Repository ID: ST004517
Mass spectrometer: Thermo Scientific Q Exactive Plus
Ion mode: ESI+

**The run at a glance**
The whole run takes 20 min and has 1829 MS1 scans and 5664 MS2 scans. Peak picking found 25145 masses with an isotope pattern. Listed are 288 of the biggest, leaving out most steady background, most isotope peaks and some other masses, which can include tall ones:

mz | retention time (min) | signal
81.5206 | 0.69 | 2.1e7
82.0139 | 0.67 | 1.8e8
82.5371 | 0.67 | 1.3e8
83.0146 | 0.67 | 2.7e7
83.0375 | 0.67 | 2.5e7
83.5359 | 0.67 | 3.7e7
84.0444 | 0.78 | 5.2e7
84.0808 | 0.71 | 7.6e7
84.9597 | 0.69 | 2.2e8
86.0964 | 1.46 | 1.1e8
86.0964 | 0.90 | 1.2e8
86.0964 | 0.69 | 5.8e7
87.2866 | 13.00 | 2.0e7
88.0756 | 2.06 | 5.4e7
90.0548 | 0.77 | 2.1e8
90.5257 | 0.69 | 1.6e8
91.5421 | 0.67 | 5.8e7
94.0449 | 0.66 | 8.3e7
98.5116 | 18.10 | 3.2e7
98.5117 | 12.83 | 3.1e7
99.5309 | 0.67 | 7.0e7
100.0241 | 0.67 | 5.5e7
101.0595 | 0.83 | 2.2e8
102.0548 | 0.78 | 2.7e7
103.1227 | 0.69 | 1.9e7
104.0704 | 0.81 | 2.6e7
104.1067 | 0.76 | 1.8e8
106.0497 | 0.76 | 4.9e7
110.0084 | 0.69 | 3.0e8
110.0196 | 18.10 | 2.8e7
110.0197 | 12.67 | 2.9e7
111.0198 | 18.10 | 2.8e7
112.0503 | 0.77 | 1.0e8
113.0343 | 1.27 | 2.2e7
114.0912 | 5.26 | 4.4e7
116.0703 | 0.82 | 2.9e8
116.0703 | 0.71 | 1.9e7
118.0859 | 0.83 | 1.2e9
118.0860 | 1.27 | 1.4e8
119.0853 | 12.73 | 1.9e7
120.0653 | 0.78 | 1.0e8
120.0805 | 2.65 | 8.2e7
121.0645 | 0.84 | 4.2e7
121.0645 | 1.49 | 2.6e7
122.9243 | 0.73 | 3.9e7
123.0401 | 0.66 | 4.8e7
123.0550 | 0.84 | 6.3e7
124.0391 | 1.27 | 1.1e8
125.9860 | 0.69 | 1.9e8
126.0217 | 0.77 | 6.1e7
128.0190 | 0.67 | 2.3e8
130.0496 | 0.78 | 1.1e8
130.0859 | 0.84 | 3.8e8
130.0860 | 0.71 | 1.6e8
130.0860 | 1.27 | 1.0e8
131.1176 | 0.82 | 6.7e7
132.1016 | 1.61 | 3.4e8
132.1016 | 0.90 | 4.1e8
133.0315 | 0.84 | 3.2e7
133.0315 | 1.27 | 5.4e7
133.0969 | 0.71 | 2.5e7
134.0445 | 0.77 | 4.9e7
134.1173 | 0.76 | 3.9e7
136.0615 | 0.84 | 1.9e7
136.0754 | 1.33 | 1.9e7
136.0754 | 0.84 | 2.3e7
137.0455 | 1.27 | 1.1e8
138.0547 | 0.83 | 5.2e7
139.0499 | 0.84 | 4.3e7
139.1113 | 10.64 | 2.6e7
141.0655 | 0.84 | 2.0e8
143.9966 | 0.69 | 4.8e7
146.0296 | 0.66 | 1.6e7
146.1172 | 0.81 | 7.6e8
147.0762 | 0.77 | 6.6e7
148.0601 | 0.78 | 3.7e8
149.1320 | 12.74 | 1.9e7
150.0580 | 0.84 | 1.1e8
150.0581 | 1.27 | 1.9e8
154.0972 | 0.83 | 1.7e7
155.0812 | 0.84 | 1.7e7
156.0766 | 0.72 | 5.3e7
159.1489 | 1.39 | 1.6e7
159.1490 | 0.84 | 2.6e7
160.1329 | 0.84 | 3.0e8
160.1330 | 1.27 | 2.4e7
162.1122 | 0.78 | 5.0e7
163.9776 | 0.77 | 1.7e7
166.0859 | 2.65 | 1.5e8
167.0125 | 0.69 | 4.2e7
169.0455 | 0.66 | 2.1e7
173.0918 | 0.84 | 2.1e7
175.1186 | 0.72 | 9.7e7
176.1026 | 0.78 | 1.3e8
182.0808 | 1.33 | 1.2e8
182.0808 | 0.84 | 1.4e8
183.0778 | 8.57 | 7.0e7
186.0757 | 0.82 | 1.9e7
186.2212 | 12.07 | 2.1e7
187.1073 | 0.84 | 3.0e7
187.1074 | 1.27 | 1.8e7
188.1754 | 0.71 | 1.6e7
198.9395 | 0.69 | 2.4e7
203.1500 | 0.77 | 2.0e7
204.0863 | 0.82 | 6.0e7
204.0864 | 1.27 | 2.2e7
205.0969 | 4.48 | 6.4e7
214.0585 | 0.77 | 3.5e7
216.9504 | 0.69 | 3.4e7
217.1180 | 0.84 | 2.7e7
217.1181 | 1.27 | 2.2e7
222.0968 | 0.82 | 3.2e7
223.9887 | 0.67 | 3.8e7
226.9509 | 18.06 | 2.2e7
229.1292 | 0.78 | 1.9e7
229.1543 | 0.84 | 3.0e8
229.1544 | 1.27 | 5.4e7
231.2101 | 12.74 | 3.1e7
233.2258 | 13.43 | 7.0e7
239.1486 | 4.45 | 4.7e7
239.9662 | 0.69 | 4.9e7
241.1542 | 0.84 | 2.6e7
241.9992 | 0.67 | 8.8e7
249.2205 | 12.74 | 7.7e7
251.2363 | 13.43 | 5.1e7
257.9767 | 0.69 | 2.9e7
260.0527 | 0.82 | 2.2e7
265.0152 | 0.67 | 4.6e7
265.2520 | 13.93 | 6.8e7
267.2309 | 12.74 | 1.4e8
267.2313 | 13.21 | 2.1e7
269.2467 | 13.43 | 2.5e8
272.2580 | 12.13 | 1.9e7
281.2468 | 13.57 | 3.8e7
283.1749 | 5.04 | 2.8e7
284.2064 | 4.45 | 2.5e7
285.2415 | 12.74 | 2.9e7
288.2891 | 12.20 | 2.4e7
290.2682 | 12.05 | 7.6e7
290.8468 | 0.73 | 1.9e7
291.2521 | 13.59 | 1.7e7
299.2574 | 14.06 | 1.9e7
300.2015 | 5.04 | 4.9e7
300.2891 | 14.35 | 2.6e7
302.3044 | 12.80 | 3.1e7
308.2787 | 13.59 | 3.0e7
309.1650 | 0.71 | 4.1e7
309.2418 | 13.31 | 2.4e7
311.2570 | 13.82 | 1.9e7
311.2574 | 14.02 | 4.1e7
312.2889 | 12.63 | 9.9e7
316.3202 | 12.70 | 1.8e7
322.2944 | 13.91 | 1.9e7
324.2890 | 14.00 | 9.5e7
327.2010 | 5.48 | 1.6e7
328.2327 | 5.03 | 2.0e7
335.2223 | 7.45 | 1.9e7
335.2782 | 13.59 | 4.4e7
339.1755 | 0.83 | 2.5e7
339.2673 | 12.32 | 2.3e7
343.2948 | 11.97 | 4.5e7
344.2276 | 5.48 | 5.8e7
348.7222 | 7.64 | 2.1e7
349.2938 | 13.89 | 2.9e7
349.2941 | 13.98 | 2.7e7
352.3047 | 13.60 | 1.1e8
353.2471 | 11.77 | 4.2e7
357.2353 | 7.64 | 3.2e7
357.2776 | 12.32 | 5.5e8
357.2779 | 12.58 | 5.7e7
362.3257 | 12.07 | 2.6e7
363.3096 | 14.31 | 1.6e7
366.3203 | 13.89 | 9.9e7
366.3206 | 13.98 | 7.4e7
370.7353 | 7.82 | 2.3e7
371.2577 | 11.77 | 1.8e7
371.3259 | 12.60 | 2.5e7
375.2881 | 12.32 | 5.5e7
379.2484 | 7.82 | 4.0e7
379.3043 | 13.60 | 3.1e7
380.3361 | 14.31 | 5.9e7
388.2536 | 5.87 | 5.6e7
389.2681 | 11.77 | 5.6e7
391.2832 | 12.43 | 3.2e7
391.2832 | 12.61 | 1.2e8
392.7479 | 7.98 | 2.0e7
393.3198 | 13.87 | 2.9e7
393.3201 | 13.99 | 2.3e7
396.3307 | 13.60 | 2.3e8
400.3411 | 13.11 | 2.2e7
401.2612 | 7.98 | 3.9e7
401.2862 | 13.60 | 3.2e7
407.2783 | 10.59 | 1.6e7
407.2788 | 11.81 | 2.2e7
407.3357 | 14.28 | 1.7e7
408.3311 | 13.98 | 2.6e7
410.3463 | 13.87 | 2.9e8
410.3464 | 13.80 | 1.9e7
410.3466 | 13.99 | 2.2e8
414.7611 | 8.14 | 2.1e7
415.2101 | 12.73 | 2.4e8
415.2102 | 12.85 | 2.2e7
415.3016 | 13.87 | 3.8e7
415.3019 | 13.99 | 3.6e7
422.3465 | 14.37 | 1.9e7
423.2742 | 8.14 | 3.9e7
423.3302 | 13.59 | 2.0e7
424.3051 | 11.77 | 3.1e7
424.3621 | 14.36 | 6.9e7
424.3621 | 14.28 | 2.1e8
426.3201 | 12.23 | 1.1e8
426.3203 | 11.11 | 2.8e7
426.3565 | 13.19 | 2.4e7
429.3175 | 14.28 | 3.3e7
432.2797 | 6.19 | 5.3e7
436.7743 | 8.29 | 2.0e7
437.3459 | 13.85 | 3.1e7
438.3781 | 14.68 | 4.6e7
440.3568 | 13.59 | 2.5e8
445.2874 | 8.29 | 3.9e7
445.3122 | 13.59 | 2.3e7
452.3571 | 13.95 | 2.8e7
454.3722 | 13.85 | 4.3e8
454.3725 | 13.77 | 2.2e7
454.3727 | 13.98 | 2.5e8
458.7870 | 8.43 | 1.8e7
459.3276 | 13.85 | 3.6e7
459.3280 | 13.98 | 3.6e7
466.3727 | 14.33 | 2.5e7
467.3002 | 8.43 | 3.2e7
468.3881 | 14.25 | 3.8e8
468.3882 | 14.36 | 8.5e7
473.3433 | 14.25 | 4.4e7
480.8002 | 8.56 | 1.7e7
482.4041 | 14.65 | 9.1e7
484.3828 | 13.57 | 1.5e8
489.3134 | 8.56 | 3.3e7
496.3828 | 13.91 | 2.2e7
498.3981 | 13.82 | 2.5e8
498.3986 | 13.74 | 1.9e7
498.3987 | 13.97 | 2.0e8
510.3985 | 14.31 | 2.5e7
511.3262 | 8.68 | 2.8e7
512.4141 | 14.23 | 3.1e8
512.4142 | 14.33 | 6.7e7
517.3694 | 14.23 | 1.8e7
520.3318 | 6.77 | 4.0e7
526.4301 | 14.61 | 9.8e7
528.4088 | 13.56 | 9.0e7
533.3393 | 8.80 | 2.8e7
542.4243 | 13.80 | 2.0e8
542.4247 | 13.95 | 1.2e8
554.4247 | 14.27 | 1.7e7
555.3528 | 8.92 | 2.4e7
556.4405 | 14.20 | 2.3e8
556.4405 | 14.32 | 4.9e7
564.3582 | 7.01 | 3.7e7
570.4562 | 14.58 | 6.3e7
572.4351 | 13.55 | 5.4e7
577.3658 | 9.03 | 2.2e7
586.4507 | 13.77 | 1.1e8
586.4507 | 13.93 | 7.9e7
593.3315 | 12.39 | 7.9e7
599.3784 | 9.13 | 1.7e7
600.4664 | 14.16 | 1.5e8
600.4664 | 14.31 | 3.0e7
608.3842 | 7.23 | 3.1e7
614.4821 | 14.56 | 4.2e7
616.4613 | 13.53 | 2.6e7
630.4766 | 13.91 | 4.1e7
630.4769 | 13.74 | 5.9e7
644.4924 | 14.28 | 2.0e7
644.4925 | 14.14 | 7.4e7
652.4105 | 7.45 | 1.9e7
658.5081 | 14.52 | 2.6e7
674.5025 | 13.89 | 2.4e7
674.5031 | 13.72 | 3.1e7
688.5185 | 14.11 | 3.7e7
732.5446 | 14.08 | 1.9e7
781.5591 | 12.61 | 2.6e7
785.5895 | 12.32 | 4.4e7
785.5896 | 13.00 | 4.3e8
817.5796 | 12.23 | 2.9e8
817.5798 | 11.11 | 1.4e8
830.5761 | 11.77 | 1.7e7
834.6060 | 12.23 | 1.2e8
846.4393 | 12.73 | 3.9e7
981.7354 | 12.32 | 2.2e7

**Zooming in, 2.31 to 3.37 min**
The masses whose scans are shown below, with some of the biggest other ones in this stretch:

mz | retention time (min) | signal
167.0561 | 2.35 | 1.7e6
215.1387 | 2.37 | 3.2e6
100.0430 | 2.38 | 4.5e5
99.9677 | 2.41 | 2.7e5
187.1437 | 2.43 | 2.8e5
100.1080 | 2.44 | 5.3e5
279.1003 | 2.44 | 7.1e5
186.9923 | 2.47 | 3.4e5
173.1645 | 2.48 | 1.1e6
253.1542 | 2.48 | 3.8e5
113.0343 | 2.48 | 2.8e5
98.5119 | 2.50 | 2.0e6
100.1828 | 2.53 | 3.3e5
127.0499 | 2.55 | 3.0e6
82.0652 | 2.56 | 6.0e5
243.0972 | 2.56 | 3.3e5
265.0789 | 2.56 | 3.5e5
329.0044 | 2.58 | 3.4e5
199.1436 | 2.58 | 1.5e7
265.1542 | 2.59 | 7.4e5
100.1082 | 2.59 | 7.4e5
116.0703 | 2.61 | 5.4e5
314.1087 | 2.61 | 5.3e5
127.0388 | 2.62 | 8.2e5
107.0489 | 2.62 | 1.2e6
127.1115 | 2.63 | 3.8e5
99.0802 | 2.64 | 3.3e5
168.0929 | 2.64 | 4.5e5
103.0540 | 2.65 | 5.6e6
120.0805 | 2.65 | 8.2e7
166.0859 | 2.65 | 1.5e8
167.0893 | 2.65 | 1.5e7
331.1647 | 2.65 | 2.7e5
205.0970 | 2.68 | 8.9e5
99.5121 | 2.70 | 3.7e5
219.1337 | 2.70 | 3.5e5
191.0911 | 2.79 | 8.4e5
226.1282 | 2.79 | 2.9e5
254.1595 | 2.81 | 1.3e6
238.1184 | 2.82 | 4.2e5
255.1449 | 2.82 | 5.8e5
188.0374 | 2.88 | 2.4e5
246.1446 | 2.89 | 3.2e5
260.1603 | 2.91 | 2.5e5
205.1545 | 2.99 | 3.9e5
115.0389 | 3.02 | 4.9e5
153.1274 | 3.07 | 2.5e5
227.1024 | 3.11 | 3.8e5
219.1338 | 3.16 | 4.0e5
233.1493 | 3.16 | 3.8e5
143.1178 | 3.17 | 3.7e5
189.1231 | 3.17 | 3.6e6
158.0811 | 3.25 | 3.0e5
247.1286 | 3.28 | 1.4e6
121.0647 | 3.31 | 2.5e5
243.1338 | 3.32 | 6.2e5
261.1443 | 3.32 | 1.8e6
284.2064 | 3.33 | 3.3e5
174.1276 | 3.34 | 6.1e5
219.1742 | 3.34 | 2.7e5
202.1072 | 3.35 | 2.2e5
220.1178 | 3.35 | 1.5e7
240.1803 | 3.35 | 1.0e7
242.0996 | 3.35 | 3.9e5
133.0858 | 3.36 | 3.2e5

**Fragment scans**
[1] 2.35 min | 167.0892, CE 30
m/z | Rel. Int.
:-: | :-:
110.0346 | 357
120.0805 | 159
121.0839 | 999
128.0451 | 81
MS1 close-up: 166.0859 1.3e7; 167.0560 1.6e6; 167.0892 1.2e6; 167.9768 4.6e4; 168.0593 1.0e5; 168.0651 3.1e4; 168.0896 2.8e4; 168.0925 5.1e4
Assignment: The ion is C9H12NO2+. What was isolated is the M+1 isotope of that ion. The spectrum may be mixed.

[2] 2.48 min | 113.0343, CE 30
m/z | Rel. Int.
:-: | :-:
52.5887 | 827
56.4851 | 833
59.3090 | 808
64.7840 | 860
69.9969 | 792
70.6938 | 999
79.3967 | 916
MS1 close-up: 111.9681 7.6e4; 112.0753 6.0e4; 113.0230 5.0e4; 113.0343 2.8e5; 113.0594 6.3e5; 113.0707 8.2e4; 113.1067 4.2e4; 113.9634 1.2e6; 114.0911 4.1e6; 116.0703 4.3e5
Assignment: Tentative composition C4H5N2O2+. A better scan would help confirm this. Some main peaks are unassigned, so the spectrum may be mixed. The spectrum may be mixed.

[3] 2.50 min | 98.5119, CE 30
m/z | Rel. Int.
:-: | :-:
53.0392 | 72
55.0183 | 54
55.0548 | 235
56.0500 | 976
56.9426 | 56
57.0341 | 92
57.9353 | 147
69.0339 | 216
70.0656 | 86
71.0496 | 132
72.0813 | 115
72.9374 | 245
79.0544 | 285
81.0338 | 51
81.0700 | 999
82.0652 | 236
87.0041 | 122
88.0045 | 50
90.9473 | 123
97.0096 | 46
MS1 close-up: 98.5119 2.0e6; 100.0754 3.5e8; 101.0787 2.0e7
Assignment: Formula: undetermined. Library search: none.

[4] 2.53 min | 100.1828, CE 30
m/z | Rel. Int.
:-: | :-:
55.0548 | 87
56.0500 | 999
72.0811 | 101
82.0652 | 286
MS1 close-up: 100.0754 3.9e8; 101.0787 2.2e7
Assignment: Formula: undetermined. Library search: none. The spectrum may be mixed.

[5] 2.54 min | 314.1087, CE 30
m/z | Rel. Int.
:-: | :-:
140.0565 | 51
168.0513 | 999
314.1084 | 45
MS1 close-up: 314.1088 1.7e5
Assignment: Likely formula C11H15N5O6 ([M+H]+, ion C11H16N5O6+). Estimated probability 0.90. Class: Purine nucleosides. A better scan would help confirm this.
Assigned peaks: 168.0513 C5H6N5O2+ | 314.1084 C11H16N5O6+ precursor
Ranked candidates for C11H15N5O6 [M+H]+: CC1(O)C(O)C(CO)OC1n1c(=O)[nH]c2c(=O)[nH]c(N)nc21 0.09 | COC1C(O)C(CO)OC1n1c(=O)[nH]c2c(=O)[nH]c(N)nc21 0.03 | COCC1OC(n2c(=O)[nH]c3c(=O)[nH]c(N)nc32)C(O)C1O 0.03 | other 0.85

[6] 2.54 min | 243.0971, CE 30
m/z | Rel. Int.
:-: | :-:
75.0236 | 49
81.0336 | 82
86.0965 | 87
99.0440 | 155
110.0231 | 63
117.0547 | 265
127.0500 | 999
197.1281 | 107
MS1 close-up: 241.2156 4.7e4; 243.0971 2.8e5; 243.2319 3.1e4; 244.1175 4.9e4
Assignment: [M+H]+ of Thymidine (C10H14N2O5); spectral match. n1c(O)c(C)cn(C2CC(O)C(CO)O2)c1=O. Class: Pyrimidine nucleosides.
Assigned peaks: 81.0336 C5H5O+ | 99.0440 C5H7O2+ | 110.0231 C5H4NO2+ | 117.0547 C5H9O3+ (*C1CC(O)C(CO)O1) | 127.0500 C5H7N2O2+ (*n1cc(C)c(O)nc1=O)

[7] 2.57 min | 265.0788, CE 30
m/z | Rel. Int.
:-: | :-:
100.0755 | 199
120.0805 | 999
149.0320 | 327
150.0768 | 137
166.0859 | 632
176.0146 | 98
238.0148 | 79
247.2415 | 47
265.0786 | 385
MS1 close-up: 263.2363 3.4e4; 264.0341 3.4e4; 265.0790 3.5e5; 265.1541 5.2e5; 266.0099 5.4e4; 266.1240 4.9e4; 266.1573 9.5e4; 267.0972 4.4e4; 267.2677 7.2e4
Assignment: Appears at about the same time as scan 6, and together they fit one molecule, C10H14N2O5, as [M+H]+ there and [M+Na]+ here. Likely Thymidine, Cc1cn(C2CC(O)C(CO)O2)c(=O)[nH]c1=O (C10H14N2O5, [M+Na]+). Estimated probability 0.79. Class: Pyrimidine nucleosides. The spectrum may be mixed.
Assigned peaks: 100.0755 C5H10NO+ | 120.0805 C8H10N+ | 149.0320 C5H6N2NaO2+ | 150.0768 C5H12NO4+ | 166.0859 C9H12NO2+ | 265.0786 C10H14N2NaO5+ precursor
Ranked candidates for C10H14N2O5 [M+Na]+: Thymidine, Cc1cn(C2CC(O)C(CO)O2)c(=O)[nH]c1=O 0.79 | other 0.21

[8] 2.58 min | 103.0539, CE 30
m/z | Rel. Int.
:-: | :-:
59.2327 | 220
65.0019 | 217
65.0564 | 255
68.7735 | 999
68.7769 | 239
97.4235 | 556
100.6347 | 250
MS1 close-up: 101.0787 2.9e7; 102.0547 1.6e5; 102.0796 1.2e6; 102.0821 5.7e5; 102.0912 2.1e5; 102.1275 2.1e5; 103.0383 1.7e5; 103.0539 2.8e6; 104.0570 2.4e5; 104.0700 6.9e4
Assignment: The ion is C8H7+. May be an in-source fragment. Some main peaks are unassigned, so the spectrum may be mixed.

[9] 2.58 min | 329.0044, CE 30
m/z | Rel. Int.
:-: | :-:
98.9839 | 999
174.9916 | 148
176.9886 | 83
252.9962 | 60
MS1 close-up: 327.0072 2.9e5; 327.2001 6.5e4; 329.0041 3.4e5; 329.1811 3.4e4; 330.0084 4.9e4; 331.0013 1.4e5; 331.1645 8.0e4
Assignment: Tentative composition C9H19Cl3O4P+. What was isolated is the M+2 isotope of that ion. Estimated probability 0.78.

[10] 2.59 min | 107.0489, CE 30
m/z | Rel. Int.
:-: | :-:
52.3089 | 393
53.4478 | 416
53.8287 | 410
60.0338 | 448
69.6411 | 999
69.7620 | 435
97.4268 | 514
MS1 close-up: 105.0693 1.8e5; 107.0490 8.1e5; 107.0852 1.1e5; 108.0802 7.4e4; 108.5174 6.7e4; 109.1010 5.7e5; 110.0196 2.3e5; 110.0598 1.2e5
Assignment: Tentative composition C7H7O+. May be an in-source fragment. Some main peaks are unassigned, so the spectrum may be mixed.

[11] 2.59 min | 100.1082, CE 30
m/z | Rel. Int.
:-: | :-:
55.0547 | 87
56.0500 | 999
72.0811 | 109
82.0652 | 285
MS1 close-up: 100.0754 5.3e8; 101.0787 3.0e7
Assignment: Formula: undetermined. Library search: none. The spectrum may be mixed.

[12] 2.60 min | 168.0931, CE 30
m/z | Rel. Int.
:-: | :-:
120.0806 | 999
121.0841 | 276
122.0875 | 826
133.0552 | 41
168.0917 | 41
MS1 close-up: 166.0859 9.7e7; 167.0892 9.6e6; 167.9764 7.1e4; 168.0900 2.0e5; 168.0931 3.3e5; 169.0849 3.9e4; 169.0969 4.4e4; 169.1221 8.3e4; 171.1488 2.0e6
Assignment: The ion is C9H12NO2+. What was isolated is the M+2 isotope of that ion.

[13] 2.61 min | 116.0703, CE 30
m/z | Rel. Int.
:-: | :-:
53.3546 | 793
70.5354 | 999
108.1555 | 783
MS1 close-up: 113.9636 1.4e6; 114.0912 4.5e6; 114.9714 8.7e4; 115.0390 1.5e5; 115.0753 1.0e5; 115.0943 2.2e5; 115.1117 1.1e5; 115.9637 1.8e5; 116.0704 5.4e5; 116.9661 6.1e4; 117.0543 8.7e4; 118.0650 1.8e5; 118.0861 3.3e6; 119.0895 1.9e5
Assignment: Tentative composition C5H10NO2+. A better scan would help confirm this. Some main peaks are unassigned, so the spectrum may be mixed.

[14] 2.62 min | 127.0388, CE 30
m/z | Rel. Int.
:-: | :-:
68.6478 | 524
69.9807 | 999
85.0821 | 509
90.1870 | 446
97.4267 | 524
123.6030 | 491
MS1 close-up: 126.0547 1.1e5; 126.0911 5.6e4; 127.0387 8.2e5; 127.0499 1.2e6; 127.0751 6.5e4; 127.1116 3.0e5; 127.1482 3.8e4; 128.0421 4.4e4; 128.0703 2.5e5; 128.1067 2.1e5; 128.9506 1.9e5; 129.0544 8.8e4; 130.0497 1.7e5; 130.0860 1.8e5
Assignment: Tentative composition C6H7O3+. A better scan would help confirm this. Some main peaks are unassigned, so the spectrum may be mixed. The spectrum may be mixed.

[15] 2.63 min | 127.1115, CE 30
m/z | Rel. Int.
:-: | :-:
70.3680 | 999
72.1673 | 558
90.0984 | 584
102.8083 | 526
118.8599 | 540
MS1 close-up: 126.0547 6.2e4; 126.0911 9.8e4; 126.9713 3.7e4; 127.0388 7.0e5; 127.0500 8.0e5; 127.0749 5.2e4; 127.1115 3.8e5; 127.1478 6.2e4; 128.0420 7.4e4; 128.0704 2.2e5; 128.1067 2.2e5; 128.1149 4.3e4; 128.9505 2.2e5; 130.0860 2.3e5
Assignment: Tentative composition C8H15O+. A better scan would help confirm this. Some main peaks are unassigned, so the spectrum may be mixed. The spectrum may be mixed.

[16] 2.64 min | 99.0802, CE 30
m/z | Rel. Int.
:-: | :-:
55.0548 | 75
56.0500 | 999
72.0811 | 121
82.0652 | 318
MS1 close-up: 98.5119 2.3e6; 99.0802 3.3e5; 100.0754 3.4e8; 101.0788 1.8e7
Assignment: By mass alone: 56.0500 C3H6N+, 55.0548 C4H7+. Formula: undetermined. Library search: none. The spectrum may be mixed.

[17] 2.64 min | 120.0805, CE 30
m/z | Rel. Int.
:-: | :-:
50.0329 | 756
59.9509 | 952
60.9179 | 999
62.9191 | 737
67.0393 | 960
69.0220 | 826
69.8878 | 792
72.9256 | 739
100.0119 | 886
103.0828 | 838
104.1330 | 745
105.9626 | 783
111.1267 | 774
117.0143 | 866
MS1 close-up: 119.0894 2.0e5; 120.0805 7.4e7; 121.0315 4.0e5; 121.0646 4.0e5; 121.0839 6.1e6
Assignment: The ion is C8H10N+. May be an in-source fragment. Some main peaks are unassigned, so the spectrum may be mixed.

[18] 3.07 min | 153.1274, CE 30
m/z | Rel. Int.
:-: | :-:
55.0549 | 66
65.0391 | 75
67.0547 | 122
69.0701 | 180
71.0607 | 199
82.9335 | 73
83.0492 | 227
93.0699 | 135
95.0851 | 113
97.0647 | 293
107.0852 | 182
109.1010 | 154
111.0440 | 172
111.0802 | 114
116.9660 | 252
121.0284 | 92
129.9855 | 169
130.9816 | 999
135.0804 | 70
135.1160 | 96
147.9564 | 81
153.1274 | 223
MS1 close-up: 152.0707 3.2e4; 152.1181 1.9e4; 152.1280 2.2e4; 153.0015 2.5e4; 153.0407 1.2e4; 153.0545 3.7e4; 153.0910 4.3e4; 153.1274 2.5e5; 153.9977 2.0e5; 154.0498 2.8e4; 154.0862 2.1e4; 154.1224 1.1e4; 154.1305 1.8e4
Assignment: The ion is C10H17O+.

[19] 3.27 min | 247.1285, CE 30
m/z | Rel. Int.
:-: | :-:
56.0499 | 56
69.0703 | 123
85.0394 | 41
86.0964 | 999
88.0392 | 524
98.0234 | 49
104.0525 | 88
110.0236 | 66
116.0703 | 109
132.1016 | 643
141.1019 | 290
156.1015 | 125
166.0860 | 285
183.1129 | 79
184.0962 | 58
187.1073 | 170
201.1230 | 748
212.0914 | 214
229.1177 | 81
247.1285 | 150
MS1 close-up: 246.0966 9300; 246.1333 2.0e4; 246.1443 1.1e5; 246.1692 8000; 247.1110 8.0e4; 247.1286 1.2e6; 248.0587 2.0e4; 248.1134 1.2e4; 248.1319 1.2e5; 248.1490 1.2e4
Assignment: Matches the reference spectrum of aspartylleucine. Formula C10H18N2O5, ion [M+H]+, structure CC(C)CC(NC(=O)C(N)CC(=O)O)C(=O)O. A positional isomer or stereoisomer could give the same spectrum. Class: Organic acids and derivatives / Carboxylic acids and derivatives.
Assigned peaks: 56.0499 C3H6N+ | 69.0703 C5H9+ | 85.0394 C3H5N2O+ | 86.0964 C5H12N+ | 88.0392 C3H6NO2+ | 98.0234 C4H4NO2+ | 110.0236 C5H4NO2+ | 116.0703 C5H10NO2+ | 132.1016 C6H14NO2+ | 141.1019 C7H13N2O+ | 156.1015 C8H14NO2+ | 166.0860 C9H12NO2+ | 183.1129 C9H15N2O2+ | 184.0962 C9H14NO3+ | 187.1073 C8H15N2O3+ | 201.1230 C9H17N2O3+ | 212.0914 C10H14NO4+ | 229.1177 C10H17N2O4+ | 247.1285 C10H19N2O5+ precursor

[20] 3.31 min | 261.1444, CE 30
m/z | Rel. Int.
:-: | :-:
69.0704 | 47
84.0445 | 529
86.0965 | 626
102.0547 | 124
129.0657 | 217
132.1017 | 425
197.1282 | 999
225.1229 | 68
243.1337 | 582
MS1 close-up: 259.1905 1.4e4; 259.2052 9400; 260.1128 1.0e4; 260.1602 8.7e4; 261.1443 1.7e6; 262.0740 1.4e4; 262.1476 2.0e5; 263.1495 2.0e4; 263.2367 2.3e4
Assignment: Likely formula C11H20N2O5 ([M+H]+, ion C11H21N2O5+). Estimated probability 0.99. Class: Carboxylic acids and derivatives.
Assigned peaks: 69.0704 C5H9+ | 84.0445 C4H6NO+ | 86.0965 C5H12N+ | 102.0547 C4H8NO2+ | 129.0657 C5H9N2O2+ | 132.1017 C6H14NO2+ | 197.1282 C10H17N2O2+ | 225.1229 C11H17N2O3+ | 243.1337 C11H19N2O4+
Ranked candidates for C11H20N2O5 [M+H]+: glutamylisoleucine, CCC(C)C(NC(=O)C(N)CCC(=O)O)C(=O)O 0.43 | Glu-Leu, CC(C)CC(NC(=O)C(N)CCC(=O)O)C(=O)O 0.03 | gamma-Glu-Ile, CCC(C)C(NC(=O)CCC(N)C(=O)O)C(=O)O 0.03 | other 0.51

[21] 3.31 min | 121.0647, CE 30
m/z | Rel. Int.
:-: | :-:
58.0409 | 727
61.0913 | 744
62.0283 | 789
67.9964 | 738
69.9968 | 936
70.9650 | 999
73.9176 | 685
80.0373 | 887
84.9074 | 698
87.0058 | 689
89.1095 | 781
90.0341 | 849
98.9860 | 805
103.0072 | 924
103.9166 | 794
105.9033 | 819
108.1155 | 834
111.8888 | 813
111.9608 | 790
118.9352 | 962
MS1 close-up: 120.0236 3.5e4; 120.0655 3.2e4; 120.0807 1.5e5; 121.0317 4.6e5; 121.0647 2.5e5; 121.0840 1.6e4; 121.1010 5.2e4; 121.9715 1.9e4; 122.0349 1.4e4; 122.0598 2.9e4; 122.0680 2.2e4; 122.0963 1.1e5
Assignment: The ion is C8H9O+. May be an in-source fragment. Some main peaks are unassigned, so the spectrum may be mixed. The spectrum may be mixed.

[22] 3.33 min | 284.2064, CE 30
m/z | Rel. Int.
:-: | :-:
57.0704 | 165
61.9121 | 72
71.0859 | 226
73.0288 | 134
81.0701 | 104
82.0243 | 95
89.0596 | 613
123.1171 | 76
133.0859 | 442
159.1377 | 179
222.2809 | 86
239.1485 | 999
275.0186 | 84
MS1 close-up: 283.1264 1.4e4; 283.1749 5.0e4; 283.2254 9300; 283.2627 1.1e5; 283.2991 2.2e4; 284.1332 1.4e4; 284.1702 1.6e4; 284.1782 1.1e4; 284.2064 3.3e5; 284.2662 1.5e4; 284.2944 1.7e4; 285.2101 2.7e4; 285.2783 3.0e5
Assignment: Likely formula C12H26O6 ([M+NH4]+, ion C12H30NO6+). Estimated probability 0.86. Class: Organooxygen compounds. A better scan would help confirm this.
Assigned peaks: 57.0704 C4H9+ | 71.0859 C5H11+ | 73.0288 C3H5O2+ | 81.0701 C6H9+ | 89.0596 C4H9O2+ | 123.1171 C9H15+ | 159.1377 C9H19O2+ | 239.1485 C10H23O6+
Ranked candidates for C12H26O6 [M+NH4]+: 3,6,9,12,15-Pentaoxaheptadecan-1-ol, CCOCCOCCOCCOCCOCCO 0.49 | other 0.51

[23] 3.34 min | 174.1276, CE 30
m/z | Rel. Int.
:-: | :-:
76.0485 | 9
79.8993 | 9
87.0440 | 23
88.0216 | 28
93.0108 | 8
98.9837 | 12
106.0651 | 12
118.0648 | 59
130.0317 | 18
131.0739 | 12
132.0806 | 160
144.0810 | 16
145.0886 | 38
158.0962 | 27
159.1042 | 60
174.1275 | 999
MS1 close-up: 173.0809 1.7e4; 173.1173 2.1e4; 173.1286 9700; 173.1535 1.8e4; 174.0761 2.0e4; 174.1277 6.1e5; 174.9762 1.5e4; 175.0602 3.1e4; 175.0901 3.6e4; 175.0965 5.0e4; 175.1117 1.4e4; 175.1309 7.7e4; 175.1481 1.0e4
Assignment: [M+H]+ of C12H15N; best candidate, uncertain: 2,2,4-Trimethyl-1,2-dihydroquinoline, CC1=CC(C)(C)Nc2ccccc21. Estimated probability 0.65. Class: Quinolines and derivatives.
Assigned peaks: 106.0651 C7H8N+ | 118.0648 C8H8N+ | 132.0806 C9H10N+ | 144.0810 C10H10N+ | 145.0886 C10H11N+• | 158.0962 C11H12N+ | 159.1042 C11H13N+• | 174.1275 C12H16N+ precursor
Ranked candidates for C12H15N [M+H]+: 2,2,4-Trimethyl-1,2-dihydroquinoline, CC1=CC(C)(C)Nc2ccccc21 0.65 | other 0.35

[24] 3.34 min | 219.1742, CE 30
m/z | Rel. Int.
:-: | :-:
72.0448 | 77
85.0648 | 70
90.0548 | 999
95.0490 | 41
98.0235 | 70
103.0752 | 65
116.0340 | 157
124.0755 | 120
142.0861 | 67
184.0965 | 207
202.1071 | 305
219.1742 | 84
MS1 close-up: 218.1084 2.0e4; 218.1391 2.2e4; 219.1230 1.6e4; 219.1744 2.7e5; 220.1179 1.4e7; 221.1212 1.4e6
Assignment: By mass alone: 85.0648 C5H9O+. Formula: undetermined. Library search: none.

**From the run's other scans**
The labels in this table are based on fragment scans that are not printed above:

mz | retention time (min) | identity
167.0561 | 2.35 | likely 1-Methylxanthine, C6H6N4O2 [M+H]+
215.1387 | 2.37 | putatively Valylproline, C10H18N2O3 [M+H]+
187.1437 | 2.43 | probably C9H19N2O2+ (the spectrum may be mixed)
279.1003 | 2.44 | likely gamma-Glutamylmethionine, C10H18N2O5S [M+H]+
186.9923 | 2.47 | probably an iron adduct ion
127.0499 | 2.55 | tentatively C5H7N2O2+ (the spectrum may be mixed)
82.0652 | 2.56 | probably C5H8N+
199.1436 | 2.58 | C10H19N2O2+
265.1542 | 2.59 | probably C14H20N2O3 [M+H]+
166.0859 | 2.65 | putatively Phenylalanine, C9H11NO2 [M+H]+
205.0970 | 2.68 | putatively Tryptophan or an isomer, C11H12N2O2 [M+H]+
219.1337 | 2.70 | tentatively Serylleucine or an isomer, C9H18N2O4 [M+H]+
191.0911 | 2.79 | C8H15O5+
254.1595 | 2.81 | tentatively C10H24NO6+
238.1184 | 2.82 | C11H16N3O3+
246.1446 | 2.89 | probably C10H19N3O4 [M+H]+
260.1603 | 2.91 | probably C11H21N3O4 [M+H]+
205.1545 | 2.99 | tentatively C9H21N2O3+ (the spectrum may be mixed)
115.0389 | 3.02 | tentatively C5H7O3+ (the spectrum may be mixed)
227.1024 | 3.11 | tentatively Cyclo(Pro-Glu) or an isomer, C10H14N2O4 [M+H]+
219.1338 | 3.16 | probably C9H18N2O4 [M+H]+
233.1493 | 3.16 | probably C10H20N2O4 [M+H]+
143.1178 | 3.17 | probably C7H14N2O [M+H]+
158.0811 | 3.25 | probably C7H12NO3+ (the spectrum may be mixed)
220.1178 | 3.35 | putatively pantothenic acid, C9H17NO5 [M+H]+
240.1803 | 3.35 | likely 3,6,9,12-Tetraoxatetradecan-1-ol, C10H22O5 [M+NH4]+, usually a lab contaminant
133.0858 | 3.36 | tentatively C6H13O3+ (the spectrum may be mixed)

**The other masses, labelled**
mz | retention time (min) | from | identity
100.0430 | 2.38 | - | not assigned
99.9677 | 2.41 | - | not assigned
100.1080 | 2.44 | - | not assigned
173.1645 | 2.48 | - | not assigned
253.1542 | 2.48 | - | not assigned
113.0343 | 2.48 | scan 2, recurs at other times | tentatively C4H5N2O2+ (the spectrum may be mixed) (perhaps background, or a peak's tail)
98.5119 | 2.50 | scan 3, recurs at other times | not assigned (perhaps background, or a peak's tail)
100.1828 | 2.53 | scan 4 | not assigned
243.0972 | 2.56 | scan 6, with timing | probably [M+H]+ of the molecule that gives 265.0789 (likely Thymidine)
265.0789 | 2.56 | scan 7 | likely Thymidine, C10H14N2O5 [M+Na]+ (the spectrum may be mixed)
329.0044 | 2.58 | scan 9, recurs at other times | perhaps an isotope peak of C9H19Cl3O4P+ (perhaps background, or a peak's tail)
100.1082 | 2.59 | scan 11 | not assigned
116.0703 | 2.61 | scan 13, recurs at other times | tentatively C5H10NO2+ (the spectrum may be mixed) (perhaps background, or a peak's tail)
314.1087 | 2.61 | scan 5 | probably C11H15N5O6 [M+H]+
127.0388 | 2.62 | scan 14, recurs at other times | tentatively C6H7O3+ (the spectrum may be mixed) (perhaps background, or a peak's tail)
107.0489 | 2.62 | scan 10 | tentatively C7H7O+ (the spectrum may be mixed)
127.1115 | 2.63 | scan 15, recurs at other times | tentatively C8H15O+ (the spectrum may be mixed) (perhaps background, or a peak's tail)
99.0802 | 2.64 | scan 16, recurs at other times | not assigned (perhaps background, or a peak's tail)
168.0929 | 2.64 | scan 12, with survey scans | probably an isotope peak of 166.0859
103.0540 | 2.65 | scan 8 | probably C8H7+ (the spectrum may be mixed)
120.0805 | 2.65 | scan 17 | probably C8H10N+ (the spectrum may be mixed)
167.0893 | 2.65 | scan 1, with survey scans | probably an isotope peak of 166.0859
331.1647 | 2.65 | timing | probably [2M+H]+ of the molecule that gives 166.0859 (putatively Phenylalanine)
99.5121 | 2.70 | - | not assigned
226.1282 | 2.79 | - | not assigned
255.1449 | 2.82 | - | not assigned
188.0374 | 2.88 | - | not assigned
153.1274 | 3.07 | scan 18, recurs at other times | probably C10H17O+ (perhaps background, or a peak's tail)
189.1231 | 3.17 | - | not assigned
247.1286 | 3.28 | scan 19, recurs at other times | putatively aspartylleucine or an isomer, C10H18N2O5 [M+H]+ (perhaps background, or a peak's tail)
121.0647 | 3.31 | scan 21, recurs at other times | probably C8H9O+ (the spectrum may be mixed) (perhaps background, or a peak's tail)
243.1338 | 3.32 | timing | probably [M+H-H2O]+ of the molecule that gives 261.1443 (C11H20N2O5)
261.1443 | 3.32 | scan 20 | probably C11H20N2O5 [M+H]+
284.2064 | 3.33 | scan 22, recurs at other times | probably C12H26O6 [M+NH4]+ (perhaps background, or a peak's tail)
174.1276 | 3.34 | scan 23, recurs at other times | tentatively 2,2,4-Trimethyl-1,2-dihydroquinoline, C12H15N [M+H]+, usually a lab contaminant (perhaps background, or a peak's tail)
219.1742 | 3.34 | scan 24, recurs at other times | not assigned (perhaps background, or a peak's tail)
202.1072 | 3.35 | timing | probably [M+H-H2O]+ of the molecule that gives 220.1178 (putatively pantothenic acid)
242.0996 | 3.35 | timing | probably [M+Na]+ of the molecule that gives 220.1178 (putatively pantothenic acid)

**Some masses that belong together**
- At 2.56 min, 2 masses probably come from one molecule, likely Thymidine (C10H14N2O5): 265.0789 [M+Na]+ and 243.0972 [M+H]+.
- At 2.65 min, 2 masses probably come from one molecule, putatively Phenylalanine (C9H11NO2): 166.0859 [M+H]+ and 331.1647 [2M+H]+.
- At 3.32 min, 2 masses probably come from one molecule, C11H20N2O5: 261.1443 [M+H]+ and 243.1338 [M+H-H2O]+.
- At 3.35 min, 3 masses probably come from one molecule, putatively pantothenic acid (C9H17NO5): 220.1178 [M+H]+, 242.0996 [M+Na]+ and 202.1072 [M+H-H2O]+.